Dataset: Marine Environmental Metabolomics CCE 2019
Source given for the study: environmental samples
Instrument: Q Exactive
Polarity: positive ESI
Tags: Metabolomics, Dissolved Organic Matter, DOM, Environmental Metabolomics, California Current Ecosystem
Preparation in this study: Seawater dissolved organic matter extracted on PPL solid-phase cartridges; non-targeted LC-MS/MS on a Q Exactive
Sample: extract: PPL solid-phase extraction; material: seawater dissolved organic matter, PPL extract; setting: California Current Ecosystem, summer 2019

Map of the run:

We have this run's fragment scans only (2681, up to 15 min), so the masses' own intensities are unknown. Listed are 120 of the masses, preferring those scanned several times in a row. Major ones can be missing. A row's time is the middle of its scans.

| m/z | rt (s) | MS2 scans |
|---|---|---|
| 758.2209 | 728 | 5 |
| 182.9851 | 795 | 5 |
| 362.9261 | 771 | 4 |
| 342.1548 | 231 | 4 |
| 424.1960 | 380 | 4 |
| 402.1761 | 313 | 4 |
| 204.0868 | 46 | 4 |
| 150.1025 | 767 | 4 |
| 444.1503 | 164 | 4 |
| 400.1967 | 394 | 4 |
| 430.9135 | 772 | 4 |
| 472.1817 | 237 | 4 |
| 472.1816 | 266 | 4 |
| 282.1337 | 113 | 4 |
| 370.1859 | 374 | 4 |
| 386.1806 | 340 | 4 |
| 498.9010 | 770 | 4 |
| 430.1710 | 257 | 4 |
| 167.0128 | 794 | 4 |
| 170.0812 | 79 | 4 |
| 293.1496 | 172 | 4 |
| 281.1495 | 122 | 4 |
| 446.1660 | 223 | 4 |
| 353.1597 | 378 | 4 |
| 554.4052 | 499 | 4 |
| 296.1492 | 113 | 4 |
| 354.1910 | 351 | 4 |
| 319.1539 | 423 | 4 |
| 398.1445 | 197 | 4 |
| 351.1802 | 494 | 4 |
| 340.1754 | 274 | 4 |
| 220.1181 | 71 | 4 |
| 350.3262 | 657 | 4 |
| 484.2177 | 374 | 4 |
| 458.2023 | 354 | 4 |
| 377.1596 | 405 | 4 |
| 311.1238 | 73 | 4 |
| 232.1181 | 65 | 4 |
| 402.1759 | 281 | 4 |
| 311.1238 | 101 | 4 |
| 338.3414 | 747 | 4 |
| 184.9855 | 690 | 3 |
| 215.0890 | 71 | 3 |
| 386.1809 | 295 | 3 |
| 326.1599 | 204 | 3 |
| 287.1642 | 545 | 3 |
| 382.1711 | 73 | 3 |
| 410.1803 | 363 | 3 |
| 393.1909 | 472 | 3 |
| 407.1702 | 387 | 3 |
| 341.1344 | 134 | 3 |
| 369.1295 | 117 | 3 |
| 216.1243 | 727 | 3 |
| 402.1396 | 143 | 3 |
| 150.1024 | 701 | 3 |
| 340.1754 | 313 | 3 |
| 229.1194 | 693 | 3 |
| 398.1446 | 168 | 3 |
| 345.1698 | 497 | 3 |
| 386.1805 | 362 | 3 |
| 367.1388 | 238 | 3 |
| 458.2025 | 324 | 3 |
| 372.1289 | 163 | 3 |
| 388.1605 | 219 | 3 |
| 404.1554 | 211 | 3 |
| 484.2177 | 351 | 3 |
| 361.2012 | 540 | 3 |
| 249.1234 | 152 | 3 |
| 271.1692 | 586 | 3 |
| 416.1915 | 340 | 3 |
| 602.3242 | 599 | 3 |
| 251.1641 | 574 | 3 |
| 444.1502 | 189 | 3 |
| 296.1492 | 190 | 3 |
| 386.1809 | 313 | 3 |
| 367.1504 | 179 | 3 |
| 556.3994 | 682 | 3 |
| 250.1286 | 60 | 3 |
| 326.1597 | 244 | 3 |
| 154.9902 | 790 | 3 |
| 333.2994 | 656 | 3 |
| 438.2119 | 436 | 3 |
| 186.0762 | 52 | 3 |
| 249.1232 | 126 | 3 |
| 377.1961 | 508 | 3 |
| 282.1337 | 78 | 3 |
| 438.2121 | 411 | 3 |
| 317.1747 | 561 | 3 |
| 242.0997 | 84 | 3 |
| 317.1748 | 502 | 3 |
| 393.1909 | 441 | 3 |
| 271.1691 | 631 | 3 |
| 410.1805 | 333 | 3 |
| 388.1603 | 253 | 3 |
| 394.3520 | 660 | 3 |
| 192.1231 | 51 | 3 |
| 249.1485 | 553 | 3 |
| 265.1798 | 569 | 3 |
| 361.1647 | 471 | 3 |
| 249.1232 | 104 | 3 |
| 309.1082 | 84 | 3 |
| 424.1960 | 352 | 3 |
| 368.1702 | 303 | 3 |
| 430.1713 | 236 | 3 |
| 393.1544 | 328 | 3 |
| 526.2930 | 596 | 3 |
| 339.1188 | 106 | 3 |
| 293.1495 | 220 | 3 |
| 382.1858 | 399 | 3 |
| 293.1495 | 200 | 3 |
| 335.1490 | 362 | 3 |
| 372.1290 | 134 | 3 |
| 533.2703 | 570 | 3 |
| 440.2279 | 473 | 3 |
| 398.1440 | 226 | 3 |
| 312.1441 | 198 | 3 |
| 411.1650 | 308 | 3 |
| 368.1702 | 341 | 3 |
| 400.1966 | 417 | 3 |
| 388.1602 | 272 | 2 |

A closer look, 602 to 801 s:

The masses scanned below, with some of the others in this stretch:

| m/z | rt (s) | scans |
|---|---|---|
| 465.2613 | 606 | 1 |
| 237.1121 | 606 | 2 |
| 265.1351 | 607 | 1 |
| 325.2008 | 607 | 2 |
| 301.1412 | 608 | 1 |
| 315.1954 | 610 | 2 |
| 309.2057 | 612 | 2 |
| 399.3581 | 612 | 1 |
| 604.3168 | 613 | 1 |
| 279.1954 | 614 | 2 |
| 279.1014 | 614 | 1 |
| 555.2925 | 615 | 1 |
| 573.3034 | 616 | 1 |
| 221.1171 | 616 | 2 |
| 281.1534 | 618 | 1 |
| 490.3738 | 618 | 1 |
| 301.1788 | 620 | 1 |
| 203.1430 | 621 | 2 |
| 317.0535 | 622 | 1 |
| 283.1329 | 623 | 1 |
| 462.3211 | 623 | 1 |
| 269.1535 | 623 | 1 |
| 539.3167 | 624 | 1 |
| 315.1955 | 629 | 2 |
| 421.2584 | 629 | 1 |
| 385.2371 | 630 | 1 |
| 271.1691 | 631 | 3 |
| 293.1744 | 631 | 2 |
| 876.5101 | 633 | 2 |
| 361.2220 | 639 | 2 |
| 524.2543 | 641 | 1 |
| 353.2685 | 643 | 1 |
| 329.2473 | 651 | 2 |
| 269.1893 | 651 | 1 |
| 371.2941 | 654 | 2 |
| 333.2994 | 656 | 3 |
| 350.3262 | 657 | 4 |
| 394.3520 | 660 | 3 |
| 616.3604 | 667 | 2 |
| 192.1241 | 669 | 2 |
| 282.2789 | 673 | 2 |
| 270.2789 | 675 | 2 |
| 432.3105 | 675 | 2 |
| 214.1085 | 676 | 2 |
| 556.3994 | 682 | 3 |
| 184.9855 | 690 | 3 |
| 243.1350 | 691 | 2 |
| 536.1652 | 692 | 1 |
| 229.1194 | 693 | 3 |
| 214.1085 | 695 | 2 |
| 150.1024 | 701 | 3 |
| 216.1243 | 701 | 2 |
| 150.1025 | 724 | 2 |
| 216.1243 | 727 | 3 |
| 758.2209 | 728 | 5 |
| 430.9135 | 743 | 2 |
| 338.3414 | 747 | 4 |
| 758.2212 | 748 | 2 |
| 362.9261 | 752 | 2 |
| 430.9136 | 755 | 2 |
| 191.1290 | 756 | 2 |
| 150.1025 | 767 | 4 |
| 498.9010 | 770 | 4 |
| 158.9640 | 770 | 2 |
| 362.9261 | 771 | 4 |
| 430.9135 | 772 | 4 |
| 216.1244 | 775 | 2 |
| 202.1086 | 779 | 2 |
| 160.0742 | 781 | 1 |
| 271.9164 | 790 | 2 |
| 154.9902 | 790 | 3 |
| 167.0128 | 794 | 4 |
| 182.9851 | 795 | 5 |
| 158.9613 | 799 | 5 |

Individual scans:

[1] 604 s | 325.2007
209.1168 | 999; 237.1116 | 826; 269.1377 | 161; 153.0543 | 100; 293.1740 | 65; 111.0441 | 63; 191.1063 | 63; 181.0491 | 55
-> The ion is C18H29O5+. This scan alone may not settle the call.

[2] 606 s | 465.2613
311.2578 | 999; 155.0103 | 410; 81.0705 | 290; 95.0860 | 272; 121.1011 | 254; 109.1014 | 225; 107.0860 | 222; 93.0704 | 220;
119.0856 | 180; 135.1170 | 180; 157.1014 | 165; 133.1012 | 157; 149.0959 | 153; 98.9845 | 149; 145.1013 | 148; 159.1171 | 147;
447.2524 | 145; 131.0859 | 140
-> Tentative composition C22H42O8P+. Class: Glycerophospholipids. This scan alone may not settle the call.
Peaks:
81.0705 C6H9+
93.0704 C7H9+
95.0860 C7H11+
98.9845 H4O4P+
107.0860 C8H11+
109.1014 C8H13+
119.0856 C9H11+
121.1011 C9H13+
131.0859 C10H11+
135.1170 C10H15+
149.0959 C10H13O+
155.0103 C3H8O5P+
159.1171 C12H15+
447.2524 C22H40O7P+

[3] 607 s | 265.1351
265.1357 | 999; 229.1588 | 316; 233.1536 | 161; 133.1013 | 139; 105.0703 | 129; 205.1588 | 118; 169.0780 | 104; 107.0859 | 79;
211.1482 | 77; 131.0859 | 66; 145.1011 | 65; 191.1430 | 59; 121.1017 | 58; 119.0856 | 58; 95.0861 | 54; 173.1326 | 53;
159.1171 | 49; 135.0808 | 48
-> Precursor loses HCl to 229.1588. Low-mass fragments fit 173.1326 C13H17+, 159.1171 C12H15+, 135.0808 C9H11O+, 131.0859 C10H11+, 121.1017 C9H13+, 119.0856 C9H11+, 107.0859 C8H11+, 105.0703 C8H9+, 95.0861 C7H11+.

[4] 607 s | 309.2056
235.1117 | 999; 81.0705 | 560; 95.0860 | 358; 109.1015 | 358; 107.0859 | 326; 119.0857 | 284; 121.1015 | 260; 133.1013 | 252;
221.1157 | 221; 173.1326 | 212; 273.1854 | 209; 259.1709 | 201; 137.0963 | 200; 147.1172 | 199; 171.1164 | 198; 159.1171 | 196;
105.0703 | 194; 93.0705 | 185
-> Ion C18H29O4+, likely [M+H]+ of C18H28O4; structure open.
Peaks:
81.0705 C6H9+
93.0705 C7H9+
95.0860 C7H11+
105.0703 C8H9+
107.0859 C8H11+
109.1015 C8H13+
119.0857 C9H11+
121.1015 C9H13+
137.0963 C9H13O+
147.1172 C11H15+
159.1171 C12H15+
173.1326 C13H17+
259.1709 C17H23O2+
273.1854 C18H25O2+

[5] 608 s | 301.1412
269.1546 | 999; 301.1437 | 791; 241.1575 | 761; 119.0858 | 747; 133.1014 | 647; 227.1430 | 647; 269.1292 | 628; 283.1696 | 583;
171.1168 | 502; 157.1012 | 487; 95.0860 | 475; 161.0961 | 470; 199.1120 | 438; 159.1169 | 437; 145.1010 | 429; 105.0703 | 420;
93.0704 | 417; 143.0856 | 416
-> Ion C16H22NaO4+, likely [M+Na]+ of C16H22O4; structure open.
Peaks:
93.0704 C7H9+
95.0860 C7H11+
105.0703 C8H9+
119.0858 C9H11+
143.0856 C11H11+
159.1169 C12H15+
161.0961 C11H13O+
171.1168 C13H15+
199.1120 C14H15O+
227.1430 C16H19O+
301.1437 C16H22NaO4+ (precursor)

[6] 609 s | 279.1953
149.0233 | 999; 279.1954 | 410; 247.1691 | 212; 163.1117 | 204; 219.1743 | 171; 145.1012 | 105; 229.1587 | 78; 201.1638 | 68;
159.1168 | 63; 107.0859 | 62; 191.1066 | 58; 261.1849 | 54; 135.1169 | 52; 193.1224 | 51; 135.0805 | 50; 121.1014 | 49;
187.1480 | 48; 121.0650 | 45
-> The ion is C17H27O3+.

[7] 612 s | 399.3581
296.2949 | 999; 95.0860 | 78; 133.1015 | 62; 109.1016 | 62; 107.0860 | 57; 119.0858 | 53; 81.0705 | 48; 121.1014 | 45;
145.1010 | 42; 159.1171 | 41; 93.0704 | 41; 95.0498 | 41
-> Tentatively pendecamaine, CCCCCCCCCCCCCCCC(=O)NCCC[N+](C)(C)CC(=O)[O-] or a related isomer (C23H46N2O3, [M+H]+). Class: Carboxylic acids and derivatives. This scan alone may not settle the call.
Peaks:
81.0705 C6H9+
93.0704 C7H9+
95.0498 C6H7O+
95.0860 C7H11+
107.0860 C8H11+
109.1016 C8H13+
119.0858 C9H11+
121.1014 C9H13+
159.1171 C12H15+
296.2949 C19H38NO+

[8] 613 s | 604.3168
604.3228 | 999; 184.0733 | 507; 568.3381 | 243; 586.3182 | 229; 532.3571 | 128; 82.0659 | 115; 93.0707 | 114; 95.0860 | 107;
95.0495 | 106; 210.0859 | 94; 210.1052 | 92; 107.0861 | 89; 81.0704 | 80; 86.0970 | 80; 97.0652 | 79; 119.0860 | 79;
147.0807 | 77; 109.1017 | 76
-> Low-mass fragments fit 119.0860 C9H11+, 109.1017 C8H13+, 107.0861 C8H11+, 97.0652 C6H9O+, 95.0860 C7H11+, 95.0495 C6H7O+, 93.0707 C7H9+, 86.0970 C5H12N+, 82.0659 C5H8N+, 81.0704 C6H9+.

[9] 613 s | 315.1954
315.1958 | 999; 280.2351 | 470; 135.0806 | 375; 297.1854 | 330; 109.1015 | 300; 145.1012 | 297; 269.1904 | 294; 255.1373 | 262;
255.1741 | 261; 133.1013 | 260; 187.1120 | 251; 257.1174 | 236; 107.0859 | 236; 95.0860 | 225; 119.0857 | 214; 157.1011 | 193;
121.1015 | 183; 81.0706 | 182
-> The ion is C20H27O3+.
Peaks:
81.0706 C6H9+
95.0860 C7H11+
107.0859 C8H11+
109.1015 C8H13+
119.0857 C9H11+
121.1015 C9H13+
135.0806 C9H11O+
187.1120 C13H15O+
257.1174 C16H17O3+
269.1904 C19H25O+
297.1854 C20H25O2+
315.1958 C20H27O3+ (precursor)

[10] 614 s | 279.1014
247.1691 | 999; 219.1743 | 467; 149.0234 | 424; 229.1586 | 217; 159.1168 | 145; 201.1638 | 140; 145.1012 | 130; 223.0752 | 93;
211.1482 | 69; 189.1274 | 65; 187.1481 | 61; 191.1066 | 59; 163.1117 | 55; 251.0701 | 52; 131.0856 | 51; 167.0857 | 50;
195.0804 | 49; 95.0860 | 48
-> The ion is C18H15O3+. This scan alone may not settle the call. Some main peaks are unassigned, so the spectrum may be mixed.

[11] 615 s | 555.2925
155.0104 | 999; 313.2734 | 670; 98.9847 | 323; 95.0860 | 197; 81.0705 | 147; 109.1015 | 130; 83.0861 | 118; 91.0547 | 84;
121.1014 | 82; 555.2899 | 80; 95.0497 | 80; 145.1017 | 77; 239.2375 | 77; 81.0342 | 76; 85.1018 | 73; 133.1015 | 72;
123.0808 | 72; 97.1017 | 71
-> Likely the lipid LPI 16:0 (C25H49O12P, [M+H-H2O]+).
Peaks:
81.0342 C5H5O+
81.0705 C6H9+
83.0861 C6H11+
85.1018 C6H13+
91.0547 C7H7+
95.0497 C6H7O+
95.0860 C7H11+
97.1017 C7H13+
98.9847 H4O4P+
109.1015 C8H13+
121.1014 C9H13+
123.0808 C8H11O+
155.0104 C3H8O5P+
239.2375 C16H31O+
555.2899 C25H48O11P+ (precursor)

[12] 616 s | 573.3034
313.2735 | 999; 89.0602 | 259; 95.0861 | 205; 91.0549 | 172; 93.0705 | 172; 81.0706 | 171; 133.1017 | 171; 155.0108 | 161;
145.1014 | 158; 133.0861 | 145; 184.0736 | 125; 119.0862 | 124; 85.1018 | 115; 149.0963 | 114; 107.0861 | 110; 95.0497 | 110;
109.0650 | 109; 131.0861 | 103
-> Tentative composition C25H50O12P+.
Peaks:
81.0706 C6H9+
85.1018 C6H13+
89.0602 C4H9O2+
91.0549 C7H7+
93.0705 C7H9+
95.0497 C6H7O+
95.0861 C7H11+
107.0861 C8H11+
109.0650 C7H9O+
119.0862 C9H11+
131.0861 C10H11+
149.0963 C10H13O+
155.0108 C3H8O5P+

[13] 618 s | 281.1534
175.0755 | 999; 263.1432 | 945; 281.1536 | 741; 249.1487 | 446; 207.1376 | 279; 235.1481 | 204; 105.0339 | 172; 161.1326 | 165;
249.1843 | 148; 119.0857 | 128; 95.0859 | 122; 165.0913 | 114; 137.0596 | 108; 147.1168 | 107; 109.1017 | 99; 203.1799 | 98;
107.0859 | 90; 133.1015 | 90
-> Ion C19H21O2+, likely [M+H]+ of C19H20O2; structure open.
Peaks:
95.0859 C7H11+
105.0339 C7H5O+
107.0859 C8H11+
109.1017 C8H13+
119.0857 C9H11+
137.0596 C8H9O2+
147.1168 C11H15+
161.1326 C12H17+
165.0913 C10H13O2+
175.0755 C11H11O2+
235.1481 C18H19+
263.1432 C19H19O+
281.1536 C19H21O2+ (precursor)

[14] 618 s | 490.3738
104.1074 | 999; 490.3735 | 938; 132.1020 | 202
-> [M+H]+ of C26H51NO7; probably LDGCC 16:0, CCCCCCCCCCCCCCCC(=O)OCC(O)COC(OCC[N+](C)(C)C)C(=O)[O-] or a near isomer.
Peaks:
104.1074 C5H14NO+
132.1020 C6H14NO2+
490.3735 C26H52NO7+ (precursor)

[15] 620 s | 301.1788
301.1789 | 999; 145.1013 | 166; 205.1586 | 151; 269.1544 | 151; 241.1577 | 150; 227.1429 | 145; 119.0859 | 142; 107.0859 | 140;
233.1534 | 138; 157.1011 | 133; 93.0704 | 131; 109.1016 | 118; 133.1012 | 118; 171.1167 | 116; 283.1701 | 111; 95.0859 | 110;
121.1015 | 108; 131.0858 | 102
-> Ion C17H26NaO3+, likely [M+Na]+ of C17H26O3; structure open.
Peaks:
93.0704 C7H9+
95.0859 C7H11+
107.0859 C8H11+
109.1016 C8H13+
119.0859 C9H11+
121.1015 C9H13+
131.0858 C10H11+
171.1167 C13H15+
205.1586 C14H21O+
227.1429 C16H19O+
233.1534 C15H21O2+
241.1577 C15H22NaO+
301.1789 C17H26NaO3+ (precursor)

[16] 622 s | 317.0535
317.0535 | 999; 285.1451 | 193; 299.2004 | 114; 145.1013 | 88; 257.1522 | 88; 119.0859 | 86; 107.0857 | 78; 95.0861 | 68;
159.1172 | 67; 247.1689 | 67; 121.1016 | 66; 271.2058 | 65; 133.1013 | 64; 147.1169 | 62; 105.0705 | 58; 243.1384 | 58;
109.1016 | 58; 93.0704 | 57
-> Low-mass fragments fit 109.1016 C8H13+, 107.0857 C8H11+, 105.0705 C8H9+, 95.0861 C7H11+, 93.0704 C7H9+.

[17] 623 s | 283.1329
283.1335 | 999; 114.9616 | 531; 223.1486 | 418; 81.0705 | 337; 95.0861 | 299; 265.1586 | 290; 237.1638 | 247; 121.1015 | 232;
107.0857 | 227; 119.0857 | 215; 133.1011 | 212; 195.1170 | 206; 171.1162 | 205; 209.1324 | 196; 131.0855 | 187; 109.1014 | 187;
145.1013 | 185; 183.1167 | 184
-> Tentative composition C18H19O3+.
Peaks:
81.0705 C6H9+
95.0861 C7H11+
107.0857 C8H11+
109.1014 C8H13+
119.0857 C9H11+
121.1015 C9H13+
131.0855 C10H11+
183.1167 C14H15+
195.1170 C15H15+
209.1324 C16H17+
283.1335 C18H19O3+ (precursor)

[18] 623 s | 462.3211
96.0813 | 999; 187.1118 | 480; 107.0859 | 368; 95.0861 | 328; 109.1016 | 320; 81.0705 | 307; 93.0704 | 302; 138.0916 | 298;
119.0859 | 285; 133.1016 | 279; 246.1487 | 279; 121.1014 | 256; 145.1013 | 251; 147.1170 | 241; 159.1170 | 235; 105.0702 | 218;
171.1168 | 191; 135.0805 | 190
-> The ion is C27H44NO5+.
Peaks:
81.0705 C6H9+
93.0704 C7H9+
95.0861 C7H11+
96.0813 C6H10N+
105.0702 C8H9+
107.0859 C8H11+
109.1016 C8H13+
119.0859 C9H11+
121.1014 C9H13+
135.0805 C9H11O+
138.0916 C8H12NO+
147.1170 C11H15+
159.1170 C12H15+
171.1168 C13H15+
187.1118 C13H15O+
246.1487 C15H20NO2+

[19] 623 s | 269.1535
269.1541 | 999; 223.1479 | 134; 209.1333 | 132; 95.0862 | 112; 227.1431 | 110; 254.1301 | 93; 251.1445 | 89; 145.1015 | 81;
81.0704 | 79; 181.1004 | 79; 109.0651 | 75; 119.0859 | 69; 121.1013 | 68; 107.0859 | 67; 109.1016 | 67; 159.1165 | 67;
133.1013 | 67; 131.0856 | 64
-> The ion is C18H21O2+.
Peaks:
81.0704 C6H9+
95.0862 C7H11+
107.0859 C8H11+
109.0651 C7H9O+
109.1016 C8H13+
119.0859 C9H11+
121.1013 C9H13+
131.0856 C10H11+
159.1165 C12H15+
209.1333 C16H17+
227.1431 C16H19O+
251.1445 C18H19O+
254.1301 C17H18O2+•
269.1541 C18H21O2+ (precursor)

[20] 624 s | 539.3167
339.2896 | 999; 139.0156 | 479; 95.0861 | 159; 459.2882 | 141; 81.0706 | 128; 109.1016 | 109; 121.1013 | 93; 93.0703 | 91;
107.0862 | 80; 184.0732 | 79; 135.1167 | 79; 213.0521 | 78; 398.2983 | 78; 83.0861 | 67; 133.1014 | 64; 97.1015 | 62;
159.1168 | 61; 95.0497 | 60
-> Low-mass fragments fit 159.1168 C12H15+, 135.1167 C10H15+, 121.1013 C9H13+, 109.1016 C8H13+, 107.0862 C8H11+, 97.1015 C7H13+, 95.0861 C7H11+, 95.0497 C6H7O+, 93.0703 C7H9+, 83.0861 C6H11+, 81.0706 C6H9+.

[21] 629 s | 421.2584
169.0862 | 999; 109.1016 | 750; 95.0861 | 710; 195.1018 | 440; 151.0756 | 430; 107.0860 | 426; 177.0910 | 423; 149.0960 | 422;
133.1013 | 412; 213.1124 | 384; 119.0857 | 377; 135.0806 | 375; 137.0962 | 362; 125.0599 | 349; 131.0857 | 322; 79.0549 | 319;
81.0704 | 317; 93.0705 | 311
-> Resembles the [M+H]+ spectrum of 5-[2-(furan-3-yl)ethyl]-8-hydroxy-5,6,8a-trimethyl-3,4,4a,6,7,8-hexahydronaphthalene-1-carboxylic acid (CC1CC(O)C2(C)C(C(=O)O)=CCCC2C1(C)CCc1ccoc1, m/z 333.2060); the precursor differs by +C4H8O2. Ion C24H37O6+, neutral C24H36O6. The formula is firmer than the structure.
Peaks:
79.0549 C6H7+
81.0704 C6H9+
93.0705 C7H9+
95.0861 C7H11+
107.0860 C8H11+
109.1016 C8H13+
119.0857 C9H11+
125.0599 C7H9O2+
131.0857 C10H11+
135.0806 C9H11O+
149.0960 C10H13O+
151.0756 C9H11O2+
169.0862 C9H13O3+
195.1018 C11H15O3+
213.1124 C11H17O4+

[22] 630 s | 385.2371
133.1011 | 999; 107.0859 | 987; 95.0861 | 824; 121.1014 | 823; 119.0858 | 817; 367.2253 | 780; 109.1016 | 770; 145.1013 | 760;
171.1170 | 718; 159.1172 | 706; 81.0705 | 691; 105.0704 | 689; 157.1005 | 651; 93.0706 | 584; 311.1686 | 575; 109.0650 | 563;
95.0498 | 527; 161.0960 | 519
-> Elutes with scan 21, and together they fit one molecule, C24H36O6, as [M+H]+ there and [M+H-2H2O]+ here. The ion is then C24H33O4+.
Peaks:
81.0705 C6H9+
93.0706 C7H9+
95.0861 C7H11+
105.0704 C8H9+
107.0859 C8H11+
109.0650 C7H9O+
109.1016 C8H13+
119.0858 C9H11+
121.1014 C9H13+
159.1172 C12H15+
161.0960 C11H13O+
171.1170 C13H15+

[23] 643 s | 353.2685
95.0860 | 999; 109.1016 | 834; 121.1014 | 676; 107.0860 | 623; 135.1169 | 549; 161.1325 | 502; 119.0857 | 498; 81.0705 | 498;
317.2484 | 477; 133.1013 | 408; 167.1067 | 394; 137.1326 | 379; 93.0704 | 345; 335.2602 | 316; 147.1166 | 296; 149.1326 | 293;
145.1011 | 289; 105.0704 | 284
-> Level 3: related to the [M+H-H2O]+ ion of 13,14-dihydro-15-keto Prostaglandin D1, CCCCCC(=O)CCC1C(=O)CC(O)C1CCCCCCC(=O)O, with +CH4 (+16.0313 Da). That gives C21H37O4+. The formula is firmer than the structure.
Peaks:
81.0705 C6H9+
93.0704 C7H9+
95.0860 C7H11+
105.0704 C8H9+
107.0860 C8H11+
109.1016 C8H13+
119.0857 C9H11+
121.1014 C9H13+
135.1169 C10H15+
137.1326 C10H17+
147.1166 C11H15+
149.1326 C11H17+
161.1325 C12H17+
317.2484 C21H33O2+

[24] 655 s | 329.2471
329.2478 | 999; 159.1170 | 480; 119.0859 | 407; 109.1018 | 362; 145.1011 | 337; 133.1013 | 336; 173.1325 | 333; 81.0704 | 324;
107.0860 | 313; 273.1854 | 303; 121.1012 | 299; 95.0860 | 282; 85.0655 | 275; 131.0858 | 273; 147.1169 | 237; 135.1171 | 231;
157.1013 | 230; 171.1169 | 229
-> The ion is C22H33O2+.
Peaks:
81.0704 C6H9+
85.0655 C5H9O+
95.0860 C7H11+
107.0860 C8H11+
109.1018 C8H13+
119.0859 C9H11+
121.1012 C9H13+
131.0858 C10H11+
135.1171 C10H15+
147.1169 C11H15+
159.1170 C12H15+
171.1169 C13H15+
173.1325 C13H17+
273.1854 C18H25O2+
329.2478 C22H33O2+ (precursor)

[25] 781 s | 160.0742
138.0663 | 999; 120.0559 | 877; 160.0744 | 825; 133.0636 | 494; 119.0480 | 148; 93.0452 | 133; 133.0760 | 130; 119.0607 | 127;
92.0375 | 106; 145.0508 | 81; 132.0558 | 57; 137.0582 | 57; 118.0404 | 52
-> Precursor loses HCN to 133.0636. Low-mass fragments fit 132.0558 C7H6N3+, 120.0559 C6H6N3+, 119.0607 C7H7N2+, 118.0404 C6H4N3+, 93.0452 C5H5N2+.

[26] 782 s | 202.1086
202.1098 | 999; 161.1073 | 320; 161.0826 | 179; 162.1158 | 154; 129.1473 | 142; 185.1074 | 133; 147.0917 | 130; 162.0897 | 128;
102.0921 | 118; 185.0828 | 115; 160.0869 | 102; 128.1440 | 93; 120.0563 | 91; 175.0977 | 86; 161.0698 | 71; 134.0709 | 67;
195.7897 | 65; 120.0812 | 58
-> The ion is C10H12N5+. This scan alone may not settle the call.
Peaks:
120.0563 C6H6N3+
120.0812 C8H10N+
134.0709 C7H8N3+
147.0917 C9H11N2+
160.0869 C9H10N3+
161.0698 C7H7N5+•
161.0826 C8H9N4+
162.0897 C8H10N4+•
175.0977 C9H11N4+
185.0828 C10H9N4+
202.1098 C10H12N5+ (precursor)

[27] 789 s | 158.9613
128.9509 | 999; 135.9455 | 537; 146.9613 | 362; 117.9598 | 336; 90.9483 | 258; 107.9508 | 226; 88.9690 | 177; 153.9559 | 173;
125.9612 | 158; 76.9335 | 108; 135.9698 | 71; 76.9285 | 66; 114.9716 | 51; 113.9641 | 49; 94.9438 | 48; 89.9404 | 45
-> Likely salt cluster ion.

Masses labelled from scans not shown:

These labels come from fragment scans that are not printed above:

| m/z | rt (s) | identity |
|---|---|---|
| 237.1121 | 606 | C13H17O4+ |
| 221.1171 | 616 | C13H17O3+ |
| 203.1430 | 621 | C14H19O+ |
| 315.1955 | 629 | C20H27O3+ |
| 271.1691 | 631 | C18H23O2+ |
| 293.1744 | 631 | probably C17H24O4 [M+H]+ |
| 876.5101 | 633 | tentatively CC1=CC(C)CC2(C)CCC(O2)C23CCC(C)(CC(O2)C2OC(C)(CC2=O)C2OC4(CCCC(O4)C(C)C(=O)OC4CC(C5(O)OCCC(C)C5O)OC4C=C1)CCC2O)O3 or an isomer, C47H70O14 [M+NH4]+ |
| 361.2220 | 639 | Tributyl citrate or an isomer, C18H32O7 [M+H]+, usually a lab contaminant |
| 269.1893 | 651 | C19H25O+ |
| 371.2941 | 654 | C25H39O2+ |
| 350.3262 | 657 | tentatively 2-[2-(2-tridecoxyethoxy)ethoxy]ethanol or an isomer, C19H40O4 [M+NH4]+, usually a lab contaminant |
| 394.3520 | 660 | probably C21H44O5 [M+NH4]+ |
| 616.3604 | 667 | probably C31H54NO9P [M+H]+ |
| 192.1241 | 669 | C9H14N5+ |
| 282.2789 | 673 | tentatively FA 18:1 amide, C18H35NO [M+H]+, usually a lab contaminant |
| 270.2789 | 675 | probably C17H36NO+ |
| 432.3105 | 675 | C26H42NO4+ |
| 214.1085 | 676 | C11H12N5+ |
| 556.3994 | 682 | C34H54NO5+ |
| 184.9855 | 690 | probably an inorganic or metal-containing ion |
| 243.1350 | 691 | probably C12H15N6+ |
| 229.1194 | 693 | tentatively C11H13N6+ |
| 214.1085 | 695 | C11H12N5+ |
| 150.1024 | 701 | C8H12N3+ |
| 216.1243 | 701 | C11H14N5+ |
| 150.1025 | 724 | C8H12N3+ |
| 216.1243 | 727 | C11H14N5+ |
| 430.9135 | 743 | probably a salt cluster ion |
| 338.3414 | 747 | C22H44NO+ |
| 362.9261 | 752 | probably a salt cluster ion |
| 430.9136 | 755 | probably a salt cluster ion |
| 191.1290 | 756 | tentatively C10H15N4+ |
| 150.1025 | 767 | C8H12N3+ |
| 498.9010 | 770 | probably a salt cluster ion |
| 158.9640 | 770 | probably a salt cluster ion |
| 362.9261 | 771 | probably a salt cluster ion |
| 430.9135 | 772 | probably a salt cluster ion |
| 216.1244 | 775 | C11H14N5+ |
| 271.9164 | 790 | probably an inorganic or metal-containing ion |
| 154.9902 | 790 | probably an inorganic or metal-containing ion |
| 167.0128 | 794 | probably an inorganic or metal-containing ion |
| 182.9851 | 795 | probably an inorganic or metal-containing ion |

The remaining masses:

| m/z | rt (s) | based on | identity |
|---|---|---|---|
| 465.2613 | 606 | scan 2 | tentatively C22H42O8P+ |
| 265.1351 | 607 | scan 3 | unknown |
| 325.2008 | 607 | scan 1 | probably C18H29O5+ |
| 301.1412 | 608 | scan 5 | probably C16H22O4 [M+Na]+ |
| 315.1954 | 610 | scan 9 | C20H27O3+ |
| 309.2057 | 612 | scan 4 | probably C18H28O4 [M+H]+ |
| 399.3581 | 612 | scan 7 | tentatively pendecamaine or an isomer, C23H46N2O3 [M+H]+, usually a lab contaminant |
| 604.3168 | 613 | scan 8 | unknown |
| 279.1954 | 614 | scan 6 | probably C17H27O3+ |
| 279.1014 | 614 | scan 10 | probably C18H15O3+ (the spectrum may be mixed) |
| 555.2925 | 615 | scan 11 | likely LPI 16:0, C25H49O12P [M+H-H2O]+ |
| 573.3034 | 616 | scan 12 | tentatively C25H50O12P+ |
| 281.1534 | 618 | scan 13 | probably C19H20O2 [M+H]+ |
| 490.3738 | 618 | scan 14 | likely LDGCC 16:0 or an isomer, C26H51NO7 [M+H]+ |
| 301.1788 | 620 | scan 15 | probably C17H26O3 [M+Na]+ |
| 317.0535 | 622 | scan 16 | unknown |
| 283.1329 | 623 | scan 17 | tentatively C18H19O3+ |
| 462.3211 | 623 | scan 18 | C27H44NO5+ |
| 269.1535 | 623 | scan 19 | C18H21O2+ |
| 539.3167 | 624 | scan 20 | unknown |
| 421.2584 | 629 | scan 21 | probably C24H36O6 [M+H]+ |
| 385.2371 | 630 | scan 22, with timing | probably [M+H-2H2O]+ of the molecule that gives 421.2584 (C24H36O6) |
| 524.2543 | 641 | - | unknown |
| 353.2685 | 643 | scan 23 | C21H37O4+ |
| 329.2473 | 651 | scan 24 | C22H33O2+ |
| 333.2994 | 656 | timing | probably [M+H]+ of the molecule that gives 350.3262 (tentatively 2-[2-(2-tridecoxyethoxy)ethoxy]ethanol or an isomer), usually a lab contaminant |
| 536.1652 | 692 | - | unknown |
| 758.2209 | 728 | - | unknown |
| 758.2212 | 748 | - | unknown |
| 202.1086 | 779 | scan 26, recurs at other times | probably C10H12N5+ (perhaps background, or a peak's tail) |
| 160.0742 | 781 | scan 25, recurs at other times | unknown (perhaps background, or a peak's tail) |
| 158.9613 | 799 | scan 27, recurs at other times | probably a salt cluster ion (perhaps background, or a peak's tail) |

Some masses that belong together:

- At 629 s, 2 masses probably come from one molecule, C24H36O6: 421.2584 [M+H]+ and 385.2371 [M+H-2H2O]+.
- At 657 s, 2 masses probably come from one molecule, tentatively 2-[2-(2-tridecoxyethoxy)ethoxy]ethanol or an isomer (C19H40O4), usually a lab contaminant: 350.3262 [M+NH4]+ and 333.2994 [M+H]+.